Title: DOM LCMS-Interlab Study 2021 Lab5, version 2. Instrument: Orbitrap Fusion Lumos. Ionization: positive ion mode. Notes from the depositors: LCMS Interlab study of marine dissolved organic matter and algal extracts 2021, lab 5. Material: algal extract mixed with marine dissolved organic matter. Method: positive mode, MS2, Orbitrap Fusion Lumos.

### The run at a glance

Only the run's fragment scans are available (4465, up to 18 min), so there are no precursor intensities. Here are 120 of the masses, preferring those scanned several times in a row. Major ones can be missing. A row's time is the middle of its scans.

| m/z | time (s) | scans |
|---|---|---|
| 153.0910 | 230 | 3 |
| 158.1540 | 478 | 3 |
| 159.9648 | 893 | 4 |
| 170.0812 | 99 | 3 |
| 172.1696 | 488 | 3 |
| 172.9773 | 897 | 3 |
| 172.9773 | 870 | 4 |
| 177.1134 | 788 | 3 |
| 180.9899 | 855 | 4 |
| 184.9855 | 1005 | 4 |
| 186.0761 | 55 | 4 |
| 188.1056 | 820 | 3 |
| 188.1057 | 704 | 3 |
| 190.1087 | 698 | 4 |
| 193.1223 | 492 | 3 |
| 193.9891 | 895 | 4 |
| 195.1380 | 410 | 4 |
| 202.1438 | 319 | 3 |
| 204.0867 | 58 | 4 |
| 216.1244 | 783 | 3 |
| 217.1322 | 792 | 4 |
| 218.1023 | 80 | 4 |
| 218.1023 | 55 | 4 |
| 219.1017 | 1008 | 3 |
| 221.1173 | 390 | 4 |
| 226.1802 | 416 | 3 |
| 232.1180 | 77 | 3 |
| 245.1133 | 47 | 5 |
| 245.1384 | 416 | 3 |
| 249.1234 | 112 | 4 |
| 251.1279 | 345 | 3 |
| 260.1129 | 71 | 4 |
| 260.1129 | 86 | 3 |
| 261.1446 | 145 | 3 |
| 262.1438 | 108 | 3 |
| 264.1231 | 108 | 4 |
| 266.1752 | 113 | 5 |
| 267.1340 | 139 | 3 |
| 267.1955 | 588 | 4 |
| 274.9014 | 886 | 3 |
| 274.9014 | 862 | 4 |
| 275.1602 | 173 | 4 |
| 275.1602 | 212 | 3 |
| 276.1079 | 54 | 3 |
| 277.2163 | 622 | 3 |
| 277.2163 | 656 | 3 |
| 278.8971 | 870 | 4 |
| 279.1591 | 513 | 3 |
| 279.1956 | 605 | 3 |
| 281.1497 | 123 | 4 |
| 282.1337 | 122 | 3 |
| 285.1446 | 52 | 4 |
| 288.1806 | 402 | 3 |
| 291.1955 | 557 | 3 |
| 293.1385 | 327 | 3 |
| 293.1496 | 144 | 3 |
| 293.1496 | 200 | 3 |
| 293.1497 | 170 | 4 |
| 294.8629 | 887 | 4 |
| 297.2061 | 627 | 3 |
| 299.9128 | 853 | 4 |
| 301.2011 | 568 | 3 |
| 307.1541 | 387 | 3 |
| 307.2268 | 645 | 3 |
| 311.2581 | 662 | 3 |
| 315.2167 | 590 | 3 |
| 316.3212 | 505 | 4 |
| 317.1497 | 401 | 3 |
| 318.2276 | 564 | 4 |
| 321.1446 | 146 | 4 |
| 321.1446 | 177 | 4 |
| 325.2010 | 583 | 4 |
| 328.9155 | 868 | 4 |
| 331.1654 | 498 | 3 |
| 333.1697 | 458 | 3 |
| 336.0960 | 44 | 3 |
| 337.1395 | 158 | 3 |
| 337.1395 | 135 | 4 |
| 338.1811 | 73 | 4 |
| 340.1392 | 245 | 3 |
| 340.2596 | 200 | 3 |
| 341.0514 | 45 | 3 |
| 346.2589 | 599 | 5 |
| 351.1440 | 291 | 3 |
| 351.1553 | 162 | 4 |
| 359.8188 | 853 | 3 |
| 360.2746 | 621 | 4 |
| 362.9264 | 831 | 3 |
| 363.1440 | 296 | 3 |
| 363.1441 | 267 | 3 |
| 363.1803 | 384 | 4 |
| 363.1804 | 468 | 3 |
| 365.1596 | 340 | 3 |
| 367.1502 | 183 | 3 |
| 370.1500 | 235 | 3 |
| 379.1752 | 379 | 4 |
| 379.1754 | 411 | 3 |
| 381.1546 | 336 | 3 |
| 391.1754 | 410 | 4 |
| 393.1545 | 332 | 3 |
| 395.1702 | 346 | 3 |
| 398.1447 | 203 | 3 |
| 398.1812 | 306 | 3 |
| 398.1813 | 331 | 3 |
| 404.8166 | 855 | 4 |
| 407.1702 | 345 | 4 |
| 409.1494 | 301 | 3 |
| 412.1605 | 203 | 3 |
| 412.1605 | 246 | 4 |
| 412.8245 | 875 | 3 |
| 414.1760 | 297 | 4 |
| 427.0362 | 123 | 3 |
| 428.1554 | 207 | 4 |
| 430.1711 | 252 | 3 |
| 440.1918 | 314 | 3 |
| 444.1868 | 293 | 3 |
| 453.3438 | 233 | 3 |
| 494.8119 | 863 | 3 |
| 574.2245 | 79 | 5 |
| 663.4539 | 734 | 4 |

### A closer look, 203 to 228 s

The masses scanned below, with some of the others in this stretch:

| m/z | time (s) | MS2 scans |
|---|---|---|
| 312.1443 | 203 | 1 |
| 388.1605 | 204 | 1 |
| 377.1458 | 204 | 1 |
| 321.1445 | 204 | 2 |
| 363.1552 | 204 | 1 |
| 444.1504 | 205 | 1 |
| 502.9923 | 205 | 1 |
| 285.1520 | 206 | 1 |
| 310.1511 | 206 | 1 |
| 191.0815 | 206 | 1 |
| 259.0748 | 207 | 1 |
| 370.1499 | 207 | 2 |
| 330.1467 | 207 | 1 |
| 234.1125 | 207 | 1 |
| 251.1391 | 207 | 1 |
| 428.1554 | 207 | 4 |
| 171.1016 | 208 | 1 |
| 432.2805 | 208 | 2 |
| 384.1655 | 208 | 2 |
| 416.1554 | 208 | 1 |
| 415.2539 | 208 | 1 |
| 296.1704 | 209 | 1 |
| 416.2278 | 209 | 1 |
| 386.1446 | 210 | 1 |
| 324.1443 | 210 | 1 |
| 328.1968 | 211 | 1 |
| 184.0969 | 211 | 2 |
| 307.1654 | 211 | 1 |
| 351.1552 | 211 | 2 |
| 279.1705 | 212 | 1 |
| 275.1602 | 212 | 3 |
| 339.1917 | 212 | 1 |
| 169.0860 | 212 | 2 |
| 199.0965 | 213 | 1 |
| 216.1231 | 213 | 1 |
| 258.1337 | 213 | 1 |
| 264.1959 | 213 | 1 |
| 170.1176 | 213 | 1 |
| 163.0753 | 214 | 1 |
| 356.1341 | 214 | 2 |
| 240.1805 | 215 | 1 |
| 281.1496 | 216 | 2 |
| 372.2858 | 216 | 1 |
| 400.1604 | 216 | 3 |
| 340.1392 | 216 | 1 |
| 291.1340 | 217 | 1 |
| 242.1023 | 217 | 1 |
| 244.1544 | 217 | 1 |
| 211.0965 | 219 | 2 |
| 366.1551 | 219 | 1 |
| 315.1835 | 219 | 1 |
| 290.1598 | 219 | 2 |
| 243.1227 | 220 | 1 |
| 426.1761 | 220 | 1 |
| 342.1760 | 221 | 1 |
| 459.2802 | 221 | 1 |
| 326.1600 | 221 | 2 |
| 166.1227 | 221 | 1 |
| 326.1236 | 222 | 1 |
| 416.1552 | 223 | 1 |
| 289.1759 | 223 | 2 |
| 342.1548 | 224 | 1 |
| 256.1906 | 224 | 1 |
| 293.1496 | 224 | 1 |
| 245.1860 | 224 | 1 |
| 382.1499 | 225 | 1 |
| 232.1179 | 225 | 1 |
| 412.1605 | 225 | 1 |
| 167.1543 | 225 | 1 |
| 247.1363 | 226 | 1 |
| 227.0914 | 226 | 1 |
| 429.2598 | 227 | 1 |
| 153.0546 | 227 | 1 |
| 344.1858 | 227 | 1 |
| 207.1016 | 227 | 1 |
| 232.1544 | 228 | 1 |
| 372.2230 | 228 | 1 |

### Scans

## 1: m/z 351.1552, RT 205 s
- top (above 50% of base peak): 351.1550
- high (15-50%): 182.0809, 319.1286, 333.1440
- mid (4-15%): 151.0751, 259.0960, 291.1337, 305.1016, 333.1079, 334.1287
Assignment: Composition C17H23N2O6+; not identified further.
Peak assignments:
m/z 351.1550 precursor
m/z 334.1287 C17H20NO6+ (loss of NH3)
m/z 333.1440 C17H21N2O5+ (loss of H2O)
m/z 319.1286 C16H19N2O5+ (loss of CH4O)
m/z 305.1016 C16H17O6+ (loss of CH6N2)
m/z 291.1337 C15H19N2O4+ (loss of C2H4O2)
m/z 259.0960 C15H15O4+ (loss of C2H8N2O2)
m/z 182.0809 C9H12NO3+
m/z 151.0751 C9H11O2+

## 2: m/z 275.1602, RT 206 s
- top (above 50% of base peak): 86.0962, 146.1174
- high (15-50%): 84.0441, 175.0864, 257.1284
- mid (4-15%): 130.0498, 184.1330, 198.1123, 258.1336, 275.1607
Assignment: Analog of gamma-Glutamylleucine (CC(C)CC(NC(=O)CCC(N)C(=O)O)C(=O)O); mass difference +14.0157, +CH2. (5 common, 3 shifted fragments) Likely C12H22N2O5, observed as [M+H]+. The link is tentative.
Peak assignments:
m/z 275.1607 precursor
m/z 198.1123 C10H16NO3+ (loss of C2H7NO2)
m/z 184.1330 C10H18NO2+ (loss of C2H5NO3)
m/z 146.1174 C7H16NO2+
m/z 130.0498 C5H8NO3+
m/z 86.0962 C5H12N+
m/z 84.0441 C4H6NO+

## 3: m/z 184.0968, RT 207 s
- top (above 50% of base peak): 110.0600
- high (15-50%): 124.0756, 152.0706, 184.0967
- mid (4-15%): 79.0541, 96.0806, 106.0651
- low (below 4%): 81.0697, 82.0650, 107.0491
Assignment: Composition C9H14NO3+; not identified further.
Peak assignments:
m/z 184.0967 precursor
m/z 152.0706 C8H10NO2+ (loss of CH4O)
m/z 124.0756 C7H10NO+ (loss of C2H4O2)
m/z 110.0600 C6H8NO+ (loss of C3H6O2)
m/z 106.0651 C7H8N+ (loss of C2H6O3)
m/z 96.0806 C6H10N+ (loss of C3H4O3)
m/z 79.0541 C6H7+

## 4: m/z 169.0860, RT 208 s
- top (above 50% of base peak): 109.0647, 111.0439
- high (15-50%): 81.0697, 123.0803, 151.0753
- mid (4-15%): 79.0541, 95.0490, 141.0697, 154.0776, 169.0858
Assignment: Likely formula C9H12O3 ([M+H]+, ion C9H13O3+).
Peak assignments:
m/z 169.0858 precursor
m/z 151.0753 C9H11O2+ (loss of H2O)
m/z 123.0803 C8H11O+ (loss of CH2O2)
m/z 111.0439 C6H7O2+ (loss of C3H6O)
m/z 109.0647 C7H9O+ (loss of C2H4O2)
m/z 95.0490 C6H7O+ (loss of C3H6O2)
m/z 81.0697 C6H9+ (loss of C3H4O3)
m/z 79.0541 C6H7+ (loss of C3H6O3)

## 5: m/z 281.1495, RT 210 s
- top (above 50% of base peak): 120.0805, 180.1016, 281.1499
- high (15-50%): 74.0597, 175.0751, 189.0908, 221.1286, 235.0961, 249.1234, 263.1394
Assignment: Likely formula C14H20N2O4 ([M+H]+, ion C14H21N2O4+).
Candidates for C14H20N2O4 [M+H]+, with the chance of each:
19% COC(=O)C(Cc1ccccc1)NC(=O)C(N)C(C)O (in silico)
81% not listed
Peak assignments:
m/z 281.1499 precursor
m/z 263.1394 C14H19N2O3+ (loss of H2O)
m/z 249.1234 C13H17N2O3+ (loss of CH4O)
m/z 235.0961 C13H15O4+ (loss of CH6N2)
m/z 221.1286 C12H17N2O2+ (loss of C2H4O2)
m/z 189.0908 C12H13O2+ (loss of C2H8N2O2)
m/z 180.1016 C10H14NO2+
m/z 175.0751 C11H11O2+
m/z 120.0805 C8H10N+
m/z 74.0597 C3H8NO+

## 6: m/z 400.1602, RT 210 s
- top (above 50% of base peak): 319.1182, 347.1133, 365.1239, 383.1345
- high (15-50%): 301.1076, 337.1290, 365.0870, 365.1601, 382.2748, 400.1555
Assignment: Composition C18H26NO9+; not identified further.

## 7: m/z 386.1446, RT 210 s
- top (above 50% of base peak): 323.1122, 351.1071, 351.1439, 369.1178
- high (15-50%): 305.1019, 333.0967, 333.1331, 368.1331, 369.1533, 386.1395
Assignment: Composition C17H24NO9+; not identified further.
Peak assignments:
m/z 386.1395 precursor
m/z 369.1178 C17H21O9+ (loss of NH3)
m/z 368.1331 C17H22NO8+ (loss of H2O)
m/z 351.1071 C17H19O8+ (loss of H2O + NH3)
m/z 333.0967 C17H17O7+ (loss of 2 H2O + NH3)
m/z 323.1122 C16H19O7+ (loss of CH5NO2)
m/z 305.1019 C16H17O6+

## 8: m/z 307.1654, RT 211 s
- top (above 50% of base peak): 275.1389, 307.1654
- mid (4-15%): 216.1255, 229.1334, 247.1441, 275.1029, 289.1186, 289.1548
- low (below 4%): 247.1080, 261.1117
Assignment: Likely formula C16H22N2O4 ([M+H]+, ion C16H23N2O4+).
Peak assignments:
m/z 307.1654 precursor
m/z 289.1548 C16H21N2O3+ (loss of H2O)
m/z 275.1389 C15H19N2O3+ (loss of CH4O)
m/z 247.1441 C14H19N2O2+ (loss of C2H4O2)
m/z 229.1334 C14H17N2O+ (loss of C2H6O3)

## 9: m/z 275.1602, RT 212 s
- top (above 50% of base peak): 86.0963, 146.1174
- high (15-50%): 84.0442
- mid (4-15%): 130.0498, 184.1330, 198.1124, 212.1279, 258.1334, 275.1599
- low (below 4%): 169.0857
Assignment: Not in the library, but it fragments like gamma-Glutamylleucine (CC(C)CC(NC(=O)CCC(N)C(=O)O)C(=O)O) offset by +14.0157 = +CH2. (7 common, 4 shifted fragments) That gives C12H22N2O5 ([M+H]+). Most simply one more CH2 (methylated form or homolog), position undetermined.
Peak assignments:
m/z 275.1599 precursor
m/z 258.1334 C12H20NO5+ (loss of NH3)
m/z 212.1279 C11H18NO3+ (loss of CH5NO2)
m/z 198.1124 C10H16NO3+ (loss of C2H7NO2)
m/z 184.1330 C10H18NO2+ (loss of C2H5NO3)
m/z 169.0857 C9H13O3+
m/z 146.1174 C7H16NO2+
m/z 130.0498 C5H8NO3+
m/z 86.0963 C5H12N+
m/z 84.0442 C4H6NO+

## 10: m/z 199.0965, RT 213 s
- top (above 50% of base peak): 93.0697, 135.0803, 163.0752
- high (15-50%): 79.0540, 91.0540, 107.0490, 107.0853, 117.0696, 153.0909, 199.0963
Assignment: Composition C10H15O4+; not identified further.
Peak assignments:
m/z 199.0963 precursor
m/z 163.0752 C10H11O2+ (loss of 2 H2O)
m/z 153.0909 C9H13O2+ (loss of CH2O2)
m/z 135.0803 C9H11O+ (loss of CH2O2 + H2O)
m/z 117.0696 C9H9+
m/z 107.0853 C8H11+ (loss of C2H4O4)
m/z 107.0490 C7H7O+ (loss of C3H8O3)
m/z 93.0697 C7H9+
m/z 91.0540 C7H7+
m/z 79.0540 C6H7+

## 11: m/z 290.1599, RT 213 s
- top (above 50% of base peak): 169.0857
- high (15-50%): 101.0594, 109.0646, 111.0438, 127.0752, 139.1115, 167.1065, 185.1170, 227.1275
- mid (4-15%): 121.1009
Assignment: Composition C13H24NO6+; not identified further.
Peak assignments:
m/z 227.1275 C12H19O4+ (loss of CH5NO2)
m/z 185.1170 C10H17O3+
m/z 169.0857 C9H13O3+
m/z 167.1065 C10H15O2+
m/z 139.1115 C9H15O+
m/z 127.0752 C7H11O2+
m/z 121.1009 C9H13+
m/z 111.0438 C6H7O2+
m/z 109.0646 C7H9O+
m/z 101.0594 C5H9O2+

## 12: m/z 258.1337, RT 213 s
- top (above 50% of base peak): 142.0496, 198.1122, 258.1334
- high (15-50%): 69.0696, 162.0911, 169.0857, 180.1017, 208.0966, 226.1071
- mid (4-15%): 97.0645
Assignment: Elutes with scan 2, and the two masses fit one molecule, C12H22N2O5, as [M+H]+ there and [M+H-NH3]+ here. That would make the ion C12H20NO5+.
Peak assignments:
m/z 258.1334 precursor
m/z 226.1071 C11H16NO4+ (loss of CH4O)
m/z 208.0966 C11H14NO3+
m/z 198.1122 C10H16NO3+ (loss of C2H4O2)
m/z 180.1017 C10H14NO2+ (loss of C2H6O3)
m/z 169.0857 C9H13O3+ (loss of C3H7NO2)
m/z 162.0911 C10H12NO+
m/z 142.0496 C6H8NO3+
m/z 97.0645 C6H9O+
m/z 69.0696 C5H9+

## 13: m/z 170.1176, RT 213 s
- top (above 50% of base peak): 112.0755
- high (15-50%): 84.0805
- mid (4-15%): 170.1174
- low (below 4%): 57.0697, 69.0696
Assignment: Composition C9H16NO2+; not identified further.
Peak assignments:
m/z 170.1174 precursor
m/z 112.0755 C6H10NO+ (loss of C3H6O)
m/z 84.0805 C5H10N+ (loss of C4H6O2)

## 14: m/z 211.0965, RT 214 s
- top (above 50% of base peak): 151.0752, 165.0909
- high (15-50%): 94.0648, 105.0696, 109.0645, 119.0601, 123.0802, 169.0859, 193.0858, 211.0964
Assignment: Composition C11H15O4+; not identified further.
Peak assignments:
m/z 211.0964 precursor
m/z 193.0858 C11H13O3+ (loss of H2O)
m/z 169.0859 C9H13O3+ (loss of C2H2O)
m/z 165.0909 C10H13O2+ (loss of CH2O2)
m/z 151.0752 C9H11O2+ (loss of C2H4O2)
m/z 123.0802 C8H11O+ (loss of C3H4O3)
m/z 109.0645 C7H9O+
m/z 105.0696 C8H9+

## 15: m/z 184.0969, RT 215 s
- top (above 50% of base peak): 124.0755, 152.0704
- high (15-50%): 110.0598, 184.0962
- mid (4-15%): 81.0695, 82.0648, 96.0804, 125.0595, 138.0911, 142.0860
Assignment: Likely formula C9H13NO3 ([M+H]+, ion C9H14NO3+).
Peak assignments:
m/z 184.0962 precursor
m/z 152.0704 C8H10NO2+ (loss of CH4O)
m/z 142.0860 C7H12NO2+ (loss of C2H2O)
m/z 138.0911 C8H12NO+ (loss of CH2O2)
m/z 125.0595 C7H9O2+ (loss of C2H5NO)
m/z 124.0755 C7H10NO+ (loss of C2H4O2)
m/z 110.0598 C6H8NO+ (loss of C3H6O2)
m/z 96.0804 C6H10N+ (loss of C3H4O3)
m/z 82.0648 C5H8N+
m/z 81.0695 C6H9+

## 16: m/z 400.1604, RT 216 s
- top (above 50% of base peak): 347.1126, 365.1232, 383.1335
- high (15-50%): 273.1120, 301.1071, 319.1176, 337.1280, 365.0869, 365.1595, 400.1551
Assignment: Composition C18H26NO9+; not identified further.
Peak assignments:
m/z 400.1551 precursor
m/z 383.1335 C18H23O9+ (loss of NH3)
m/z 365.1232 C18H21O8+ (loss of H2O + NH3)
m/z 347.1126 C18H19O7+ (loss of 2 H2O + NH3)
m/z 337.1280 C17H21O7+ (loss of CH5NO2)
m/z 319.1176 C17H19O6+
m/z 301.1071 C17H17O5+
m/z 273.1120 C16H17O4+

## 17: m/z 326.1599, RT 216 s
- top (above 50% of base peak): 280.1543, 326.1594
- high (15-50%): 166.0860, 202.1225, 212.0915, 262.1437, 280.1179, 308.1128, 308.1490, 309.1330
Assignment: Composition C16H24NO6+; not identified further. Class: Carboxylic acids and derivatives.
Peak assignments:
m/z 326.1594 precursor
m/z 309.1330 C16H21O6+ (loss of NH3)
m/z 308.1490 C16H22NO5+ (loss of H2O)
m/z 280.1543 C15H22NO4+ (loss of CH2O2)
m/z 280.1179 C14H18NO5+ (loss of C2H6O)
m/z 262.1437 C15H20NO3+ (loss of CH2O2 + H2O)
m/z 212.0915 C10H14NO4+
m/z 202.1225 C13H16NO+
m/z 166.0860 C9H12NO2+

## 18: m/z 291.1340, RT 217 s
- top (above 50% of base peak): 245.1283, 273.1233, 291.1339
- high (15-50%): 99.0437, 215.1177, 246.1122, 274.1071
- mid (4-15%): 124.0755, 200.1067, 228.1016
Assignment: Composition C15H19N2O4+; not identified further.
Peak assignments:
m/z 291.1339 precursor
m/z 274.1071 C15H16NO4+ (loss of NH3)
m/z 273.1233 C15H17N2O3+ (loss of H2O)
m/z 246.1122 C14H16NO3+ (loss of CH3NO)
m/z 245.1283 C14H17N2O2+ (loss of CH2O2)
m/z 228.1016 C14H14NO2+ (loss of CH5NO2)
m/z 215.1177 C13H15N2O+ (loss of C2H4O3)
m/z 200.1067 C13H14NO+ (loss of C2H5NO3)
m/z 124.0755 C7H10NO+
m/z 99.0437 C5H7O2+

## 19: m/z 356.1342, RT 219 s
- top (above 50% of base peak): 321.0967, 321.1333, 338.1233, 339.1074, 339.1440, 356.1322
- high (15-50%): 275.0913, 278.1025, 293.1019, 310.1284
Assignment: Composition C16H22NO8+; not identified further.
Peak assignments:
m/z 356.1322 precursor
m/z 339.1074 C16H19O8+ (loss of NH3)
m/z 338.1233 C16H20NO7+ (loss of H2O)
m/z 321.0967 C16H17O7+ (loss of H2O + NH3)
m/z 310.1284 C15H20NO6+ (loss of CH2O2)
m/z 293.1019 C15H17O6+ (loss of CH5NO2)
m/z 278.1025 C14H16NO5+ (loss of C2H6O3)
m/z 275.0913 C15H15O5+

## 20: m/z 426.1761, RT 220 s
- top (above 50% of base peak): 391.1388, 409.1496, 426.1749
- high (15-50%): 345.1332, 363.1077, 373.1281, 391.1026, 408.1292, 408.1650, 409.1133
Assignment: Composition C20H28NO9+; not identified further.
Peak assignments:
m/z 426.1749 precursor
m/z 409.1496 C20H25O9+ (loss of NH3)
m/z 408.1650 C20H26NO8+ (loss of H2O)
m/z 391.1388 C20H23O8+ (loss of H2O + NH3)
m/z 373.1281 C20H21O7+ (loss of 2 H2O + NH3)
m/z 363.1077 C18H19O8+
m/z 345.1332 C19H21O6+

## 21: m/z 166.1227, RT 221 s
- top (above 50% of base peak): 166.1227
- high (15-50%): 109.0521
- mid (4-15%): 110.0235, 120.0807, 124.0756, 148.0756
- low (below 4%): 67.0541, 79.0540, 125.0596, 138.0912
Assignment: Composition C10H16NO+; not identified further.
Peak assignments:
m/z 166.1227 precursor
m/z 138.0912 C8H12NO+ (loss of C2H4)
m/z 124.0756 C7H10NO+ (loss of C3H6)
m/z 120.0807 C8H10N+ (loss of C2H6O)
m/z 109.0521 C6H7NO+•
m/z 79.0540 C6H7+ (loss of C4H9NO)
m/z 67.0541 C5H7+ (loss of C5H9NO)

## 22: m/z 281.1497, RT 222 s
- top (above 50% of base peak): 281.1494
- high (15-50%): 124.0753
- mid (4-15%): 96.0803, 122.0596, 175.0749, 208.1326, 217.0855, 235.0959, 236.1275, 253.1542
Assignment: Composition C14H21N2O4+; not identified further.
Peak assignments:
m/z 281.1494 precursor
m/z 253.1542 C13H21N2O3+ (loss of CO)
m/z 236.1275 C13H18NO3+ (loss of CH3NO)
m/z 235.0959 C13H15O4+ (loss of CH6N2)
m/z 217.0855 C13H13O3+
m/z 208.1326 C12H18NO2+ (loss of C2H3NO2)
m/z 175.0749 C11H11O2+
m/z 124.0753 C7H10NO+
m/z 122.0596 C7H8NO+
m/z 96.0803 C6H10N+

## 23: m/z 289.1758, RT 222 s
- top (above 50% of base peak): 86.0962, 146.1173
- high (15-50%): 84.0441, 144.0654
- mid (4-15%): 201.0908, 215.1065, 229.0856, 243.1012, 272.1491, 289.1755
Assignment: Likely formula C13H24N2O5 ([M+H]+, ion C13H25N2O5+). Class: Carboxylic acids and derivatives.
Peak assignments:
m/z 289.1755 precursor
m/z 272.1491 C13H22NO5+ (loss of NH3)
m/z 146.1173 C7H16NO2+
m/z 144.0654 C6H10NO3+
m/z 86.0962 C5H12N+
m/z 84.0441 C4H6NO+

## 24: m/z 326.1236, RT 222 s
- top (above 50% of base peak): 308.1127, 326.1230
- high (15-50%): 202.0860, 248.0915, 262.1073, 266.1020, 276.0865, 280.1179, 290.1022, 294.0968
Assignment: Likely formula C15H19NO7 ([M+H]+, ion C15H20NO7+).
Peak assignments:
m/z 326.1230 precursor
m/z 308.1127 C15H18NO6+ (loss of H2O)
m/z 294.0968 C14H16NO6+ (loss of CH4O)
m/z 290.1022 C15H16NO5+ (loss of 2 H2O)
m/z 280.1179 C14H18NO5+ (loss of CH2O2)
m/z 276.0865 C14H14NO5+
m/z 266.1020 C13H16NO5+ (loss of C2H4O2)
m/z 262.1073 C14H16NO4+ (loss of CH2O2 + H2O)
m/z 248.0915 C13H14NO4+ (loss of C2H6O3)
m/z 202.0860 C12H12NO2+

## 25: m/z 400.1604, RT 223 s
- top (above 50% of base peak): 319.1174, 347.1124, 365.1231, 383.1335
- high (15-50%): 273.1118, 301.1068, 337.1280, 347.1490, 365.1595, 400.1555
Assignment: Composition C18H26NO9+; not identified further.
Peak assignments:
m/z 400.1555 precursor
m/z 383.1335 C18H23O9+ (loss of NH3)
m/z 365.1231 C18H21O8+ (loss of H2O + NH3)
m/z 347.1124 C18H19O7+ (loss of 2 H2O + NH3)
m/z 337.1280 C17H21O7+ (loss of CH5NO2)
m/z 319.1174 C17H19O6+
m/z 301.1068 C17H17O5+
m/z 273.1118 C16H17O4+

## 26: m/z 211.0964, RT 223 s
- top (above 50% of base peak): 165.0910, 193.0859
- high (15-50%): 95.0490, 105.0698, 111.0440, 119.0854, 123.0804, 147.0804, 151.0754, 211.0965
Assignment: Likely formula C11H14O4 ([M+H]+, ion C11H15O4+).
Peak assignments:
m/z 211.0965 precursor
m/z 193.0859 C11H13O3+ (loss of H2O)
m/z 165.0910 C10H13O2+ (loss of CH2O2)
m/z 151.0754 C9H11O2+ (loss of C2H4O2)
m/z 147.0804 C10H11O+ (loss of CH2O2 + H2O)
m/z 123.0804 C8H11O+ (loss of C3H4O3)
m/z 119.0854 C9H11+ (loss of C2H4O4)
m/z 111.0440 C6H7O2+
m/z 105.0698 C8H9+
m/z 95.0490 C6H7O+

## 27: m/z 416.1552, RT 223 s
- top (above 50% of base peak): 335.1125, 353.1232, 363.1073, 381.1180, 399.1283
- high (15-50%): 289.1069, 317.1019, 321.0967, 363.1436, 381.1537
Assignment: Likely formula C18H22O10 ([M+NH4]+, ion C18H26NO10+).
Peak assignments:
m/z 399.1283 C18H23O10+ (loss of NH3)
m/z 381.1180 C18H21O9+ (loss of H2O + NH3)
m/z 363.1073 C18H19O8+ (loss of 2 H2O + NH3)
m/z 353.1232 C17H21O8+ (loss of CH5NO2)
m/z 335.1125 C17H19O7+
m/z 321.0967 C16H17O7+
m/z 317.1019 C17H17O6+
m/z 289.1069 C16H17O5+

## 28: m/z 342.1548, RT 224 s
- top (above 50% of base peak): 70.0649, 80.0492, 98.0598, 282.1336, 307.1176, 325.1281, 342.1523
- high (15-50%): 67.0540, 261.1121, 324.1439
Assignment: Composition C16H24NO7+; not identified further.
Peak assignments:
m/z 342.1523 precursor
m/z 325.1281 C16H21O7+ (loss of NH3)
m/z 324.1439 C16H22NO6+ (loss of H2O)
m/z 307.1176 C16H19O6+ (loss of H2O + NH3)
m/z 282.1336 C14H20NO5+ (loss of C2H4O2)
m/z 261.1121 C15H17O4+
m/z 98.0598 C5H8NO+
m/z 80.0492 C5H6N+
m/z 70.0649 C4H8N+
m/z 67.0540 C5H7+

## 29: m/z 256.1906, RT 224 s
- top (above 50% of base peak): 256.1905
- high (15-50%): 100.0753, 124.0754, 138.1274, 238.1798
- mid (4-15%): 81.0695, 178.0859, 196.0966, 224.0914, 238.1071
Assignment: Composition C14H26NO3+; not identified further.
Peak assignments:
m/z 256.1905 precursor
m/z 238.1798 C14H24NO2+ (loss of H2O)
m/z 138.1274 C9H16N+
m/z 124.0754 C7H10NO+
m/z 100.0753 C5H10NO+
m/z 81.0695 C6H9+

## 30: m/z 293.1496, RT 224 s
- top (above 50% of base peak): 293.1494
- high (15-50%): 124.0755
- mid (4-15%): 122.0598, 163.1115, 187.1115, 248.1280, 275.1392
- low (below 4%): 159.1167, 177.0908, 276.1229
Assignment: Likely formula C15H20N2O4 ([M+H]+, ion C15H21N2O4+).
Peak assignments:
m/z 293.1494 precursor
m/z 276.1229 C15H18NO4+ (loss of NH3)
m/z 275.1392 C15H19N2O3+ (loss of H2O)
m/z 248.1280 C14H18NO3+ (loss of CH3NO)
m/z 187.1115 C13H15O+
m/z 177.0908 C11H13O2+
m/z 163.1115 C11H15O+
m/z 159.1167 C12H15+
m/z 124.0755 C7H10NO+
m/z 122.0598 C7H8NO+

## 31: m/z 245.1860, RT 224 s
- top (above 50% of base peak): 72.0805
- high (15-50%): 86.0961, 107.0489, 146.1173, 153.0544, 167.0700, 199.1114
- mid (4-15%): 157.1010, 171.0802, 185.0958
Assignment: Likely formula C12H24N2O3 ([M+H]+, ion C12H25N2O3+).
Candidates for C12H24N2O3 [M+H]+, with the chance of each:
19% COC(=O)C(CC(C)C)NC(=O)C(N)C(C)C
81% not listed
Peak assignments:
m/z 146.1173 C7H16NO2+ (loss of C5H9NO)
m/z 107.0489 C7H7O+
m/z 86.0961 C5H12N+
m/z 72.0805 C4H10N+

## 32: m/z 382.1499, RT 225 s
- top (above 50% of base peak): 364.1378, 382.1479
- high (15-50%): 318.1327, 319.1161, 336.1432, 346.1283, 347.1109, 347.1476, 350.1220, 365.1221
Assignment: Tentative composition C18H24NO8+.
Peak assignments:
m/z 382.1479 precursor
m/z 365.1221 C18H21O8+ (loss of NH3)
m/z 364.1378 C18H22NO7+ (loss of H2O)
m/z 350.1220 C17H20NO7+ (loss of CH4O)
m/z 347.1109 C18H19O7+ (loss of H2O + NH3)
m/z 346.1283 C18H20NO6+ (loss of 2 H2O)
m/z 336.1432 C17H22NO6+ (loss of CH2O2)
m/z 319.1161 C17H19O6+ (loss of CH5NO2)
m/z 318.1327 C17H20NO5+ (loss of CH2O2 + H2O)

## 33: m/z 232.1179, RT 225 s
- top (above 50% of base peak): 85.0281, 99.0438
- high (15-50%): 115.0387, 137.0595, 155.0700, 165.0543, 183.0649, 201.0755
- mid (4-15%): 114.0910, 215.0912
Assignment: Composition C10H18NO5+; not identified further.
Peak assignments:
m/z 215.0912 C10H15O5+ (loss of NH3)
m/z 201.0755 C9H13O5+ (loss of CH5N)
m/z 183.0649 C9H11O4+
m/z 165.0543 C9H9O3+
m/z 155.0700 C8H11O3+ (loss of C2H7NO2)
m/z 137.0595 C8H9O2+
m/z 115.0387 C5H7O3+
m/z 99.0438 C5H7O2+
m/z 85.0281 C4H5O2+

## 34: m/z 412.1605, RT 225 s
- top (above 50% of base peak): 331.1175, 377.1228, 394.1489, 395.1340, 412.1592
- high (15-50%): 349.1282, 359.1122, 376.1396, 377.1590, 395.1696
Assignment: Composition C19H26NO9+; not identified further.
Peak assignments:
m/z 412.1592 precursor
m/z 395.1340 C19H23O9+ (loss of NH3)
m/z 394.1489 C19H24NO8+ (loss of H2O)
m/z 377.1228 C19H21O8+ (loss of H2O + NH3)
m/z 359.1122 C19H19O7+ (loss of 2 H2O + NH3)
m/z 349.1282 C18H21O7+ (loss of CH5NO2)
m/z 331.1175 C18H19O6+

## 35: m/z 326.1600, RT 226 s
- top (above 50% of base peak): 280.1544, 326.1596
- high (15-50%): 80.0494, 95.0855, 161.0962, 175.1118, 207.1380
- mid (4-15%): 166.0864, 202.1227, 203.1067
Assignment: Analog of 3-Pyrrolidineacetic acid, 2-carboxy-4-[(1Z,3E,5R)-5-carboxy-1-methyl-1,3-hexadien-1-yl]-, (2S,3S,4S)- (CC(=CC=CC(C)C(=O)O)C1CNC(C(=O)O)C1CC(=O)O); mass difference +14.0157, +CH2. (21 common, 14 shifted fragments) So [M+H]+ of C16H23NO6. Suggests one more CH2 (methylated form or homolog). The link is tentative.
Peak assignments:
m/z 326.1596 precursor
m/z 280.1544 C15H22NO4+ (loss of CH2O2)
m/z 207.1380 C13H19O2+
m/z 203.1067 C13H15O2+
m/z 202.1227 C13H16NO+
m/z 175.1118 C12H15O+
m/z 166.0864 C9H12NO2+
m/z 161.0962 C11H13O+
m/z 95.0855 C7H11+
m/z 80.0494 C5H6N+

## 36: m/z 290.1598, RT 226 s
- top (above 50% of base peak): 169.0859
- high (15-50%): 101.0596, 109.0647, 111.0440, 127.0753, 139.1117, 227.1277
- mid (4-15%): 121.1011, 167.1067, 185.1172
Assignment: Composition C13H24NO6+; not identified further.
Peak assignments:
m/z 227.1277 C12H19O4+ (loss of CH5NO2)
m/z 185.1172 C10H17O3+
m/z 169.0859 C9H13O3+
m/z 167.1067 C10H15O2+
m/z 139.1117 C9H15O+
m/z 127.0753 C7H11O2+
m/z 121.1011 C9H13+
m/z 111.0440 C6H7O2+
m/z 109.0647 C7H9O+
m/z 101.0596 C5H9O2+

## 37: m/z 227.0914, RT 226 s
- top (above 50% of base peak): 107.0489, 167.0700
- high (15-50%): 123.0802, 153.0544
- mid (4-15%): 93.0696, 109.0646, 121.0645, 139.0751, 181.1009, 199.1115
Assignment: Likely formula C11H14O5 ([M+H]+, ion C11H15O5+).
Peak assignments:
m/z 167.0700 C9H11O3+ (loss of C2H4O2)
m/z 153.0544 C8H9O3+ (loss of C3H6O2)
m/z 139.0751 C8H11O2+ (loss of C3H4O3)
m/z 123.0802 C8H11O+
m/z 121.0645 C8H9O+
m/z 109.0646 C7H9O+
m/z 107.0489 C7H7O+
m/z 93.0696 C7H9+

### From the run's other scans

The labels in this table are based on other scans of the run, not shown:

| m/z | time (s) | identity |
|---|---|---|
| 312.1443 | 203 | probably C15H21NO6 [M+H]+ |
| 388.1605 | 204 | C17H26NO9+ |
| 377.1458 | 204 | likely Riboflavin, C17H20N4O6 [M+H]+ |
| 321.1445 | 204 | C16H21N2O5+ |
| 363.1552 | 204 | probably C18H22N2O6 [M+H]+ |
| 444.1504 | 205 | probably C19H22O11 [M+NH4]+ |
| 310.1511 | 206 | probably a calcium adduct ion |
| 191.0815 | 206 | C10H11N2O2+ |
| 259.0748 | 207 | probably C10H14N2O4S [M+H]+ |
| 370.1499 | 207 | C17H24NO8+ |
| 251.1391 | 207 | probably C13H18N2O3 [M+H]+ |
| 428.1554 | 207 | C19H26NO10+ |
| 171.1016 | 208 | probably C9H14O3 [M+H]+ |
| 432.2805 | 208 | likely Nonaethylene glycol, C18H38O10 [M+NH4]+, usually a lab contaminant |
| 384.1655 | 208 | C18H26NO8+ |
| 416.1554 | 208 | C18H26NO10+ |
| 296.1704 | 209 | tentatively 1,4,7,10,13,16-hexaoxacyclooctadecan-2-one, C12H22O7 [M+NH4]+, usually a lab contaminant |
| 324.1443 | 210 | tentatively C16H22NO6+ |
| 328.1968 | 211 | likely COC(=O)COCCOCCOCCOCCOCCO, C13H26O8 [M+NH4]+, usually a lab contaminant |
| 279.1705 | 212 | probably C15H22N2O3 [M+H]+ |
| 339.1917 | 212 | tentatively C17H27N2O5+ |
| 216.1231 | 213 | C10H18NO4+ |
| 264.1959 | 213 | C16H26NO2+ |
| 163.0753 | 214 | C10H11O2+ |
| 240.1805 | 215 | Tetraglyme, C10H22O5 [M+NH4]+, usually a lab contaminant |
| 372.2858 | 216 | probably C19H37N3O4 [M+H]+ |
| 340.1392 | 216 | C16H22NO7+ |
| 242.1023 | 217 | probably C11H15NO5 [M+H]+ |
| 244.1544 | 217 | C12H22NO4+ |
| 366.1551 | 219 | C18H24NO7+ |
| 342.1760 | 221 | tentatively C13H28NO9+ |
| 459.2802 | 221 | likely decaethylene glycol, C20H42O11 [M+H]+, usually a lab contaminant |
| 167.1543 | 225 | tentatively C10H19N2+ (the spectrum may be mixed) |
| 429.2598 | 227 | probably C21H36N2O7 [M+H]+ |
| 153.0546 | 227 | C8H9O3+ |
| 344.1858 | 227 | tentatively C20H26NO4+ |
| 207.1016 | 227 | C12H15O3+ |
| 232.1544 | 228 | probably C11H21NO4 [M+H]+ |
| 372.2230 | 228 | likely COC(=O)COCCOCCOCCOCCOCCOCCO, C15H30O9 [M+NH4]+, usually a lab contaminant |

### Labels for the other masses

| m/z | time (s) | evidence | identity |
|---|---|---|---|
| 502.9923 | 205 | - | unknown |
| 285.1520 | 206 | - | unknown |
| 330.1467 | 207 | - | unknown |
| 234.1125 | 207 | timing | probably [M+H-NH3]+ of the molecule that gives 251.1391 (C13H18N2O3) |
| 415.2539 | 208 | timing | probably [M+H]+ of the molecule that gives 432.2805 (likely Nonaethylene glycol), usually a lab contaminant |
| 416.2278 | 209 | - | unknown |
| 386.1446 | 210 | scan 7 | C17H24NO9+ |
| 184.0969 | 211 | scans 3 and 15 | probably C9H13NO3 [M+H]+ |
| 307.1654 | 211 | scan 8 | probably C16H22N2O4 [M+H]+ |
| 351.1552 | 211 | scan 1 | C17H23N2O6+ |
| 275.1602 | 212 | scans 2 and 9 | probably C12H22N2O5 [M+H]+ |
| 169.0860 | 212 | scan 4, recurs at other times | probably C9H12O3 [M+H]+ (perhaps background, or a peak's tail) |
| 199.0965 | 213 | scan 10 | C10H15O4+ |
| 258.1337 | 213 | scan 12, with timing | probably [M+H-NH3]+ of the molecule that gives 275.1602 (C12H22N2O5) |
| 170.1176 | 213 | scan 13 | C9H16NO2+ |
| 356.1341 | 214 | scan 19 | C16H22NO8+ |
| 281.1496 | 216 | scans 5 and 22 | probably C14H20N2O4 [M+H]+ |
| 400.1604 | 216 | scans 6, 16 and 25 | probably C18H26NO9+ |
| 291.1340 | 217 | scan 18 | C15H19N2O4+ |
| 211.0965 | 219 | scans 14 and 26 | probably C11H14O4 [M+H]+ |
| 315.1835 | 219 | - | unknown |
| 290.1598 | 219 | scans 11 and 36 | C13H24NO6+ |
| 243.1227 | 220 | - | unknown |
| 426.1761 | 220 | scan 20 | C20H28NO9+ |
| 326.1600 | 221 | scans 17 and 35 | probably C16H23NO6 [M+H]+ |
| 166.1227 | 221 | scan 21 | C10H16NO+ |
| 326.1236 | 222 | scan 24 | probably C15H19NO7 [M+H]+ |
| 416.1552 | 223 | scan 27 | probably C18H22O10 [M+NH4]+ |
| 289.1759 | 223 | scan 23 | probably C13H24N2O5 [M+H]+ |
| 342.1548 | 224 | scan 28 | C16H24NO7+ |
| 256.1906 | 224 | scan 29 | C14H26NO3+ |
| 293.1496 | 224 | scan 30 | probably C15H20N2O4 [M+H]+ |
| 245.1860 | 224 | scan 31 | probably C12H24N2O3 [M+H]+ |
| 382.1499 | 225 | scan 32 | tentatively C18H24NO8+ |
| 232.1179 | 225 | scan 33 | C10H18NO5+ |
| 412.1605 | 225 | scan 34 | C19H26NO9+ |
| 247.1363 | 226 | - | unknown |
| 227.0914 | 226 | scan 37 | probably C11H14O5 [M+H]+ |

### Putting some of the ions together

- At 207 s, 2 masses probably come from one molecule, C13H18N2O3: 251.1391 [M+H]+ and 234.1125 [M+H-NH3]+.
- At 208 s, 2 masses probably come from one molecule, likely Nonaethylene glycol (C18H38O10), usually a lab contaminant: 432.2805 [M+NH4]+ and 415.2539 [M+H]+.
- At 212 s, 2 masses probably come from one molecule, C12H22N2O5: 275.1602 [M+H]+ and 258.1337 [M+H-NH3]+.